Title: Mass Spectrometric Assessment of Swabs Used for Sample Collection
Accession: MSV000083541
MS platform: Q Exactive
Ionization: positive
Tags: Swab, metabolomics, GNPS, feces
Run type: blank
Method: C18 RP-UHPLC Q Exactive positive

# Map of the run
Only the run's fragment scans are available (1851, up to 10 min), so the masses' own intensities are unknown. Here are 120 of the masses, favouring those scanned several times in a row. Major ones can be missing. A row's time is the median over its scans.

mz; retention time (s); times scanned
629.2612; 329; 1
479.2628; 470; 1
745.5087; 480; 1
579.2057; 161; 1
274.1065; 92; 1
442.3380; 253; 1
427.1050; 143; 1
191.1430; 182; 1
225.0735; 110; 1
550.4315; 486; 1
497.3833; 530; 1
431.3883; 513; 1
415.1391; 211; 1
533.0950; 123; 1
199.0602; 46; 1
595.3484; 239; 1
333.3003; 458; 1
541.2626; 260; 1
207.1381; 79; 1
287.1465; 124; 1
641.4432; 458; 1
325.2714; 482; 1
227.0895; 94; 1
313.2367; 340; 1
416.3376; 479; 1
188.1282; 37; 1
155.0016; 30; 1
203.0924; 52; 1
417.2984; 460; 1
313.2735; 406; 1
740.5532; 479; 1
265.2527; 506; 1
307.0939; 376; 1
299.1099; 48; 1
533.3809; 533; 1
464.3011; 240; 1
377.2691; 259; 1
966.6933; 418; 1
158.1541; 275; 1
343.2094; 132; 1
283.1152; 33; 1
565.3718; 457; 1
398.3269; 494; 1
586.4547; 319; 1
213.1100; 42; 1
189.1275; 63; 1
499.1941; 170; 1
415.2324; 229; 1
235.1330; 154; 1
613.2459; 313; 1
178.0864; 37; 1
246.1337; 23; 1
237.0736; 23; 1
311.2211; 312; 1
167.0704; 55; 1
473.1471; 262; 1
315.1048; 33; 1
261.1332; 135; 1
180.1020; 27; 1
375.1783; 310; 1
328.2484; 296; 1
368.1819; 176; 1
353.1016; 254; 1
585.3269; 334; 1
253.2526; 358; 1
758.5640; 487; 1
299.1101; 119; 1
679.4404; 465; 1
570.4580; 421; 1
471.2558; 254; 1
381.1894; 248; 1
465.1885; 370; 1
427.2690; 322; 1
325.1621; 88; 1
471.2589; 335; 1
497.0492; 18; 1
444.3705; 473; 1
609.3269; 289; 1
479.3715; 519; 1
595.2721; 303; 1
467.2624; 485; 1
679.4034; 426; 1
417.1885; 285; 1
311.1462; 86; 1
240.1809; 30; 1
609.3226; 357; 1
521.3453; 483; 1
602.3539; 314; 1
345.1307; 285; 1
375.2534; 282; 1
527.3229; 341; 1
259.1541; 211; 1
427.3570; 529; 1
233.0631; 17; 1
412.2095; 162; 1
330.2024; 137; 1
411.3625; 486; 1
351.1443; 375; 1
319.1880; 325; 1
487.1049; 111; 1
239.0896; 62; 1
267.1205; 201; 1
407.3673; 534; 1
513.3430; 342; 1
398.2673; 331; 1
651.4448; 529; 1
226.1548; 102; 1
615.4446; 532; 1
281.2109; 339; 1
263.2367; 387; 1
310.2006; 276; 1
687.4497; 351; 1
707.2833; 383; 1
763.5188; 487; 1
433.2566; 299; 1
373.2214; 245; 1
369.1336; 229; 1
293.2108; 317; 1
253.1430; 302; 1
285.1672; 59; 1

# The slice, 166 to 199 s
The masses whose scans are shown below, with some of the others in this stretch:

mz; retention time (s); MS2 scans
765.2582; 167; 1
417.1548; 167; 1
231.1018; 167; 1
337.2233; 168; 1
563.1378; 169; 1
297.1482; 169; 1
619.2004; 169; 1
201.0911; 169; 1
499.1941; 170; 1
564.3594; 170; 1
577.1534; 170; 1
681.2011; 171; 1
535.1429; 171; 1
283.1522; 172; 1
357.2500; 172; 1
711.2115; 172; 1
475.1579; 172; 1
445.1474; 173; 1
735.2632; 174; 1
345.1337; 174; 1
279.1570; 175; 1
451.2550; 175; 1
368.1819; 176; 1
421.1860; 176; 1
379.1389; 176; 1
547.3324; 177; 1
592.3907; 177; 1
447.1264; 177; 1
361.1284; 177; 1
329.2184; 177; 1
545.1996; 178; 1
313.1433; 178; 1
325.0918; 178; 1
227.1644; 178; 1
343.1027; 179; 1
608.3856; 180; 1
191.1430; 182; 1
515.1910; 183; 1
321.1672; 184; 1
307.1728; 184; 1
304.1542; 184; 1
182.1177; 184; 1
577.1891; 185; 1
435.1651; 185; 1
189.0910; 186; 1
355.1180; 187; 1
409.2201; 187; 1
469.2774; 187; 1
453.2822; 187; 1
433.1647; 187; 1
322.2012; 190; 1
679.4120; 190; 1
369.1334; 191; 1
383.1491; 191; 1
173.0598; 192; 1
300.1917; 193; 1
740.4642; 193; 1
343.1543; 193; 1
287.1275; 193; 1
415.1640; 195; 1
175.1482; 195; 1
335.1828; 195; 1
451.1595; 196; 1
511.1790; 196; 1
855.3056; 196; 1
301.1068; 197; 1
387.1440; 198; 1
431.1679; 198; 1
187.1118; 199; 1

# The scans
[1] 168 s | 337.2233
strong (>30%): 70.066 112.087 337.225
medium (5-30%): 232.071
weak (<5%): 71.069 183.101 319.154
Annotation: Ranked ion formulas (unconfirmed): C17H29N4O3+ 0.70. If right, neutral C17H28N4O3, [M+H]+. If C17H29N4O3+: peaks explained: 112.087 C5H10N3+, 70.066 C4H8N+.

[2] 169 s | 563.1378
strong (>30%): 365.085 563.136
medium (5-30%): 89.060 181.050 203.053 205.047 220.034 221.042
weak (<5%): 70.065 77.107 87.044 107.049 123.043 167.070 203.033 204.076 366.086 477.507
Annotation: [M+Na]+ of C24H28O14; a weak lead is COc1cc(C(=O)OCC2OC(Oc3c(OC)cc(C(=O)O)cc3OC)C(O)C(O)C2O)cc(OC)c1O or something close to it. Class: Tannins.
Assigned peaks:
563.136 C24H28NaO14+ precursor
365.085 C15H18NaO9+
221.042 C9H10NaO5+
220.034 C9H9NaO5+•
205.047 C9H10NaO4+
203.053 C6H12NaO6+
181.050 C9H9O4+
89.060 C4H9O2+
87.044 C4H7O2+

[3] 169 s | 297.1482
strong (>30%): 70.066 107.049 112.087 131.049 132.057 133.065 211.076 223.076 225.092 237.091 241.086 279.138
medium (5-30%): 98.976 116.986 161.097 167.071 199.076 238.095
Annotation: Precursor loses H2O to 279.138, C4H8 to 241.086. Low-mass fragments fit 112.087 C5H10N3+, 107.049 C7H7O+, 70.066 C4H8N+.

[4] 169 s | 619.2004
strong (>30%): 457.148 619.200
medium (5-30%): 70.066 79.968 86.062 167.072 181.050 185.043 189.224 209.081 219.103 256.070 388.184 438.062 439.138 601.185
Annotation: Precursor loses C6H10O5 to 457.148, C6H12O6 to 439.138. Low-mass fragments fit 70.066 C4H8N+.

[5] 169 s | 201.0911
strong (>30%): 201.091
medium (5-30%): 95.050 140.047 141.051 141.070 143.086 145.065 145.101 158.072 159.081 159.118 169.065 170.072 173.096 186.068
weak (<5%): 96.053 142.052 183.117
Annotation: The ion is C13H13O2+.
Assigned peaks:
201.091 C13H13O2+ precursor
186.068 C12H10O2+•
173.096 C12H13O+
170.072 C12H10O+•
169.065 C12H9O+
159.081 C11H11O+
158.072 C11H10O+•
145.101 C11H13+
145.065 C10H9O+
143.086 C11H11+
141.070 C11H9+
95.050 C6H7O+

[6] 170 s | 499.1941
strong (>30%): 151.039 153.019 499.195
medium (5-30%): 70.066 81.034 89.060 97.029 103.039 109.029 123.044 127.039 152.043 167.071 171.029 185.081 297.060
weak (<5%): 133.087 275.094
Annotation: Low-mass fragments fit 171.029 C7H7O5+, 167.071 C9H11O3+, 127.039 C6H7O3+, 123.044 C7H7O2+, 109.029 C6H5O2+, 103.039 C4H7O3+, 97.029 C5H5O2+, 89.060 C4H9O2+, 81.034 C5H5O+, 70.066 C4H8N+.

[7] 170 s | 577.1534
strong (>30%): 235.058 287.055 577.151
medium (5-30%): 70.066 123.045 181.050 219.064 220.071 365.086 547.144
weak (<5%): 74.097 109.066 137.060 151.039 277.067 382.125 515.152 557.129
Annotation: Tentative composition C25H30NaO14+.
Assigned peaks:
577.151 C25H30NaO14+ precursor
547.144 C24H28NaO13+
515.152 C24H28NaO11+
365.086 C15H18NaO9+
287.055 C15H11O6+
235.058 C10H12NaO5+
219.064 C10H12NaO4+
181.050 C9H9O4+
151.039 C8H7O3+
137.060 C8H9O2+
123.045 C7H7O2+
109.066 C7H9O+
Ranked candidates for C25H30O14 [M+Na]+:
COc1cc(C(=O)OC2C(OC3OC=C(C(=O)O)C4CC=C(CO)C34)OC(CO)C(O)C2O)cc(OC)c1O (0.12)
COC(=O)c1cc(OC)c(OC2OC(COC(=O)c3cc(OC)c(O)c(OC)c3)C(O)C(O)C2O)c(OC)c1 (in silico) (0.05)
something else (0.83)

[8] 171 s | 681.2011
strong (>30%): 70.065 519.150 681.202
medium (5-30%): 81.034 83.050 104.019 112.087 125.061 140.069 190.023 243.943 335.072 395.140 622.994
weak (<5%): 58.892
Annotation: Precursor loses C6H10O5 to 519.150. Low-mass fragments fit 112.087 C5H10N3+, 83.050 C5H7O+, 81.034 C5H5O+, 70.065 C4H8N+.

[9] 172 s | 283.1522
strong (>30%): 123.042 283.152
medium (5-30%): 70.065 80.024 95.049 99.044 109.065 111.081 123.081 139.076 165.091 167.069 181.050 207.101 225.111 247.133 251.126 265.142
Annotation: Precursor loses H2O to 265.142, CH4O to 251.126. Low-mass fragments fit 111.081 C7H11O+, 99.044 C5H7O2+, 95.049 C6H7O+, 70.065 C4H8N+.

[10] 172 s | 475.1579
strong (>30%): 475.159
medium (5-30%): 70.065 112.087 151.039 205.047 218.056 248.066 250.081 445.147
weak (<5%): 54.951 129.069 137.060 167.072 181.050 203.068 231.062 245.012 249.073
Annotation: Low-mass fragments fit 112.087 C5H10N3+, 70.065 C4H8N+.

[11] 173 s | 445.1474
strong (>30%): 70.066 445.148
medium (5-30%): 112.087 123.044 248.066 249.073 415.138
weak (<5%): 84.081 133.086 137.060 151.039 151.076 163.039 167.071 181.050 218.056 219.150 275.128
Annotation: Precursor loses CH2O to 415.138. Low-mass fragments fit 123.044 C7H7O2+, 112.087 C5H10N3+, 70.066 C4H8N+.

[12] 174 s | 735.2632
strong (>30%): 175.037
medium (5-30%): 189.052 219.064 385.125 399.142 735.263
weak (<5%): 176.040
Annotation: Tentative composition C37H44NaO14+.
Assigned peaks:
735.263 C37H44NaO14+ precursor
399.142 C20H24NaO7+
385.125 C19H22NaO7+
219.064 C10H12NaO4+
189.052 C9H10NaO3+
175.037 C8H8NaO3+
Ranked candidates for C37H44O14 [M+Na]+:
COc1cc(C(O)C(CO)Oc2ccc(C(O)C(CO)Oc3ccc(C(O)C(CO)c4ccc(O)c(OC)c4)cc3OC)cc2OC)ccc1O (0.13)
something else (0.87)

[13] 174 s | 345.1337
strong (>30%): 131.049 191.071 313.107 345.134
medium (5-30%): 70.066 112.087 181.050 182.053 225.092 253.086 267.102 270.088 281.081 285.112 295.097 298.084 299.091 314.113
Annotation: Precursor loses CH4O to 313.107, C2H4O2 to 285.112. Low-mass fragments fit 112.087 C5H10N3+, 70.066 C4H8N+.

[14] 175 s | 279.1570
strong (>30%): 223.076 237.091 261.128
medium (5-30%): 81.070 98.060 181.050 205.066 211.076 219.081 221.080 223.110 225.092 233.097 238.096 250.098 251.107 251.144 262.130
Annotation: Tentative composition C14H24NaO4+. The call may need more than this one scan.

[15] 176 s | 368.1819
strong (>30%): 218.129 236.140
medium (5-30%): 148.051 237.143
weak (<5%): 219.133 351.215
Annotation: Likely formula C17H25N3O6 ([M+H]+, ion C17H26N3O6+).
Assigned peaks:
236.140 C12H18N3O2+
218.129 C12H16N3O+
148.051 C7H6N3O+
Ranked candidates for C17H25N3O6 [M+H]+:
CCCCCC(O)c1cnc2ccn(C3OC(CO)C(O)C3O)c(=O)n12 (in silico) (0.15)
something else (0.85)

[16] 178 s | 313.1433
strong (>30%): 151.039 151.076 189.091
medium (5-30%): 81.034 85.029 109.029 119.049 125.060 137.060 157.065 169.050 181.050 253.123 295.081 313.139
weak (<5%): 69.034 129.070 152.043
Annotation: The ion is C19H21O4+.
Assigned peaks:
253.123 C17H17O2+
189.091 C12H13O2+
181.050 C9H9O4+
169.050 C8H9O4+
157.065 C11H9O+
151.076 C9H11O2+
151.039 C8H7O3+
137.060 C8H9O2+
129.070 C10H9+
125.060 C7H9O2+
119.049 C8H7O+
109.029 C6H5O2+
85.029 C4H5O2+
81.034 C5H5O+
69.034 C4H5O+

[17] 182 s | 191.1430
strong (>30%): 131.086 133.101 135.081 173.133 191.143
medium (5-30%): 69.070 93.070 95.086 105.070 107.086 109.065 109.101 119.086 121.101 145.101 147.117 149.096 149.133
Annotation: Level 3: related to the [M+H-2H2O]+ ion of Dihydrojasmonic Acid, CCCCCC1C(=O)CCC1CC(=O)O, with +CH2 (+14.0157 Da). Ion formula C13H19O+. Most simply one more CH2 (methylated form or homolog), position undetermined. Treat the relationship as a lead only.
Assigned peaks:
191.143 C13H19O+ precursor
173.133 C13H17+
149.133 C11H17+
149.096 C10H13O+
147.117 C11H15+
145.101 C11H13+
135.081 C9H11O+
133.101 C10H13+
131.086 C10H11+
119.086 C9H11+
109.101 C8H13+
109.065 C7H9O+
107.086 C8H11+
105.070 C8H9+
95.086 C7H11+
93.070 C7H9+
69.070 C5H9+

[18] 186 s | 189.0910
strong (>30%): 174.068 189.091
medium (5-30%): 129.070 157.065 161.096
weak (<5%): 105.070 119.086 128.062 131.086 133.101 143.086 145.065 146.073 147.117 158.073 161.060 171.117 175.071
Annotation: The ion is C12H13O2+.
Assigned peaks:
189.091 C12H13O2+ precursor
174.068 C11H10O2+•
161.096 C11H13O+
158.073 C11H10O+•
157.065 C11H9O+
143.086 C11H11+
133.101 C10H13+
131.086 C10H11+
129.070 C10H9+
119.086 C9H11+

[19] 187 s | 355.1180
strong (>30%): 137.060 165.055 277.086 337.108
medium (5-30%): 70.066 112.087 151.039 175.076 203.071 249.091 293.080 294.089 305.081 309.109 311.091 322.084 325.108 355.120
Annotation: Level 4: C20H19O6+.
Assigned peaks:
355.120 C20H19O6+ precursor
337.108 C20H17O5+
325.108 C19H17O5+
322.084 C19H14O5+•
311.091 C18H15O5+
305.081 C19H13O4+
277.086 C18H13O3+
249.091 C17H13O2+
203.071 C12H11O3+
175.076 C11H11O2+
165.055 C9H9O3+
151.039 C8H7O3+
137.060 C8H9O2+

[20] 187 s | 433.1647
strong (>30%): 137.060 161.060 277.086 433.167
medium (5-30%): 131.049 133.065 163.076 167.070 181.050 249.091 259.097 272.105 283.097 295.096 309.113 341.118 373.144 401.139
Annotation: The ion is C26H25O6+.
Assigned peaks:
433.167 C26H25O6+ precursor
401.139 C25H21O5+
373.144 C24H21O4+
341.118 C23H17O3+
309.113 C19H17O4+
295.096 C18H15O4+
283.097 C17H15O4+
277.086 C18H13O3+
259.097 C15H15O4+
249.091 C17H13O2+
181.050 C9H9O4+
167.070 C9H11O3+
163.076 C10H11O2+
161.060 C10H9O2+
137.060 C8H9O2+
133.065 C9H9O+
131.049 C9H7O+

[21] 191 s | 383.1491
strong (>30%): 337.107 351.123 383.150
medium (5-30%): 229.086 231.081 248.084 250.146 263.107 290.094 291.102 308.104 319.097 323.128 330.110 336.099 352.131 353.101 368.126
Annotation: The ion is best explained as C22H23O6+.
Assigned peaks:
383.150 C22H23O6+ precursor
368.126 C21H20O6+•
353.101 C20H17O6+
352.131 C21H20O5+•
351.123 C21H19O5+
337.107 C20H17O5+
336.099 C20H16O5+•
330.110 C18H18O6+•
323.128 C20H19O4+
319.097 C20H15O4+
308.104 C19H16O4+•
291.102 C19H15O3+
290.094 C19H14O3+•
263.107 C18H15O2+
248.084 C17H12O2+•
231.081 C17H11O+
229.086 C14H13O3+

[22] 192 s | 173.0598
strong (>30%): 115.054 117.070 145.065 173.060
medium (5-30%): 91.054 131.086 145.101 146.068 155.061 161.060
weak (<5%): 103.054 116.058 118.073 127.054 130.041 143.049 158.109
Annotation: The ion is C11H9O2+.
Assigned peaks:
173.060 C11H9O2+ precursor
145.065 C10H9O+
117.070 C9H9+
115.054 C9H7+
103.054 C8H7+
91.054 C7H7+

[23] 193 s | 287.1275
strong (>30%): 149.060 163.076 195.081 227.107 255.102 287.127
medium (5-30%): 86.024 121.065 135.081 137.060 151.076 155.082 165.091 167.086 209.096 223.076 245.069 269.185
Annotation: The ion is C17H19O4+. Class: Stilbenes.
Assigned peaks:
287.127 C17H19O4+ precursor
255.102 C16H15O3+
227.107 C15H15O2+
223.076 C15H11O2+
209.096 C15H13O+
195.081 C14H11O+
167.086 C13H11+
165.091 C10H13O2+
163.076 C10H11O2+
151.076 C9H11O2+
149.060 C9H9O2+
137.060 C8H9O2+
135.081 C9H11O+
121.065 C8H9O+

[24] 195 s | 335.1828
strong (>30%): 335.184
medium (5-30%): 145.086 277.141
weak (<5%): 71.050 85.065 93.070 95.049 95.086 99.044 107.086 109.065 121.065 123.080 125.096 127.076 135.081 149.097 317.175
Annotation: Low-mass fragments fit 149.097 C10H13O+, 145.086 C7H13O3+, 135.081 C9H11O+, 127.076 C7H11O2+, 123.080 C8H11O+, 121.065 C8H9O+, 109.065 C7H9O+, 107.086 C8H11+, 99.044 C5H7O2+, 95.086 C7H11+, 95.049 C6H7O+, 93.070 C7H9+, 85.065 C5H9O+, 71.050 C4H7O+.

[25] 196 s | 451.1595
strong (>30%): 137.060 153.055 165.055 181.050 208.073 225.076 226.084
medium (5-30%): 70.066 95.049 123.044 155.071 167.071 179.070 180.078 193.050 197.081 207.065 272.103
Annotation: The ion is C22H27O10+.
Assigned peaks:
226.084 C11H14O5+•
225.076 C11H13O5+
208.073 C11H12O4+•
207.065 C11H11O4+
197.081 C10H13O4+
193.050 C10H9O4+
181.050 C9H9O4+
180.078 C10H12O3+•
179.070 C10H11O3+
167.071 C9H11O3+
165.055 C9H9O3+
155.071 C8H11O3+
153.055 C8H9O3+
137.060 C8H9O2+
123.044 C7H7O2+
95.049 C6H7O+

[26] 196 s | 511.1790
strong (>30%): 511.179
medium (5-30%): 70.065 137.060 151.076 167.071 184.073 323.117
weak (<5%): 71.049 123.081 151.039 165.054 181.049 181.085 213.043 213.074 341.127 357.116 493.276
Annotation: Low-mass fragments fit 123.081 C8H11O+, 71.049 C4H7O+, 70.065 C4H8N+.

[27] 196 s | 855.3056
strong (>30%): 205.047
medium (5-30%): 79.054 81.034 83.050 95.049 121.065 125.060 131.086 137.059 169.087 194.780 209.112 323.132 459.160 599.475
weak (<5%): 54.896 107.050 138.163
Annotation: Low-mass fragments fit 131.086 C10H11+, 125.060 C7H9O2+, 121.065 C8H9O+, 95.049 C6H7O+, 83.050 C5H7O+, 81.034 C5H5O+, 79.054 C6H7+.

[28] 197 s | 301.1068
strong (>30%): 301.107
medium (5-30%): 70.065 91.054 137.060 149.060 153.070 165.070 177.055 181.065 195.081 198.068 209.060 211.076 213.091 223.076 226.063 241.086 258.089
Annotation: Ion C17H17O5+; neutral C17H16O5, RDBE 10; structure open.
Assigned peaks:
301.107 C17H17O5+ precursor
258.089 C15H14O4+•
241.086 C15H13O3+
226.063 C14H10O3+•
223.076 C15H11O2+
213.091 C14H13O2+
211.076 C14H11O2+
209.060 C14H9O2+
198.068 C13H10O2+•
195.081 C14H11O+
181.065 C13H9O+
177.055 C10H9O3+
165.070 C13H9+
153.070 C12H9+
149.060 C9H9O2+
137.060 C8H9O2+
91.054 C7H7+

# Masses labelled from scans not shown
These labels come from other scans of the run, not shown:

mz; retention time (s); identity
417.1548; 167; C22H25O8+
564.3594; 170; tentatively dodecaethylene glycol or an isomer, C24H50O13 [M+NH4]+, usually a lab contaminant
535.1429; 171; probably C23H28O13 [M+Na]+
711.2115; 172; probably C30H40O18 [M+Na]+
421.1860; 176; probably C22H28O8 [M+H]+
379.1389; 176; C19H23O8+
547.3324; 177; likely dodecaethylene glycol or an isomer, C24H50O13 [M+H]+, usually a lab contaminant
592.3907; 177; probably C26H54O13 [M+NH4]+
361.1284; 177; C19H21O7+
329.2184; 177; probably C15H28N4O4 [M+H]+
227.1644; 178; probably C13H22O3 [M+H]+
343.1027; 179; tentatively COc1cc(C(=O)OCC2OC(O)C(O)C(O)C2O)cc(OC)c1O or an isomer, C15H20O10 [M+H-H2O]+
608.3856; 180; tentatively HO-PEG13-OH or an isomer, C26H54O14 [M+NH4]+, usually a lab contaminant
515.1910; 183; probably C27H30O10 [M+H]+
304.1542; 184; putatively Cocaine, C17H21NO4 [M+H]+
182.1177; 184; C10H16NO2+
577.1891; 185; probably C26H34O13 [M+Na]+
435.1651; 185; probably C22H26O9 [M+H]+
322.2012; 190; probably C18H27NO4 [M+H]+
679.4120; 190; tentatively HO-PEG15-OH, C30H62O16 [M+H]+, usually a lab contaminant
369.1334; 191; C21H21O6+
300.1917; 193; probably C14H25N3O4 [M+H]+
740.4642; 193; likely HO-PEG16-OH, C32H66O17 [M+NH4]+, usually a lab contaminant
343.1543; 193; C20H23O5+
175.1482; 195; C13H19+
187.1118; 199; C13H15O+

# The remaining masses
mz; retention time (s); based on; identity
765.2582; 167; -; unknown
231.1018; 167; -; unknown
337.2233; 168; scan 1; unknown
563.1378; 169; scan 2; tentatively COc1cc(C(=O)OCC2OC(Oc3c(OC)cc(C(=O)O)cc3OC)C(O)C(O)C2O)cc(OC)c1O or an isomer, C24H28O14 [M+Na]+
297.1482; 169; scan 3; unknown
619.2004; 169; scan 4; unknown
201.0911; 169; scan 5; C13H13O2+
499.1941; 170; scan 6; unknown
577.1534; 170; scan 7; tentatively C25H30NaO14+
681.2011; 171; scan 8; unknown
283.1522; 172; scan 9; unknown
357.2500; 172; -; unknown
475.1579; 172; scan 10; unknown
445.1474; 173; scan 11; unknown
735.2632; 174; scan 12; tentatively C37H44NaO14+
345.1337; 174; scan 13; unknown
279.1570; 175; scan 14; tentatively C14H24NaO4+
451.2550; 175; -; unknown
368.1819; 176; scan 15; probably C17H25N3O6 [M+H]+
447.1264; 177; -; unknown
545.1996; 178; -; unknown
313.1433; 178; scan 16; C19H21O4+
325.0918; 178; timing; probably [M+H-2H2O]+ of the molecule that gives 343.1027 (tentatively COc1cc(C(=O)OCC2OC(O)C(O)C(O)C2O)cc(OC)c1O or an isomer)
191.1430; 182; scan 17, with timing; probably [M+H-2H2O]+ of the molecule that gives 227.1644 (C13H22O3)
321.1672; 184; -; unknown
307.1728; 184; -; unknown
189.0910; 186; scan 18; C12H13O2+
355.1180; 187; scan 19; C20H19O6+
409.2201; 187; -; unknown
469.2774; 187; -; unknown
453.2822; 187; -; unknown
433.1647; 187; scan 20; C26H25O6+
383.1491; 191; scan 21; C22H23O6+
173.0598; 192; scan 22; C11H9O2+
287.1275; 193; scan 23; C17H19O4+
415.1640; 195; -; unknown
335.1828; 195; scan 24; unknown
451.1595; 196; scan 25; C22H27O10+
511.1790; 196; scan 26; unknown
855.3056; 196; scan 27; unknown
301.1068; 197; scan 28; C17H17O5+
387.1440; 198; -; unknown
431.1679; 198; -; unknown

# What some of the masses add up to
- At 178 s, 2 masses probably come from one molecule, C13H22O3: 227.1644 [M+H]+ and 191.1430 [M+H-2H2O]+.
- At 179 s, 2 masses probably come from one molecule, tentatively COc1cc(C(=O)OCC2OC(O)C(O)C(O)C2O)cc(OC)c1O or an isomer (C15H20O10): 343.1027 [M+H-H2O]+ and 325.0918 [M+H-2H2O]+.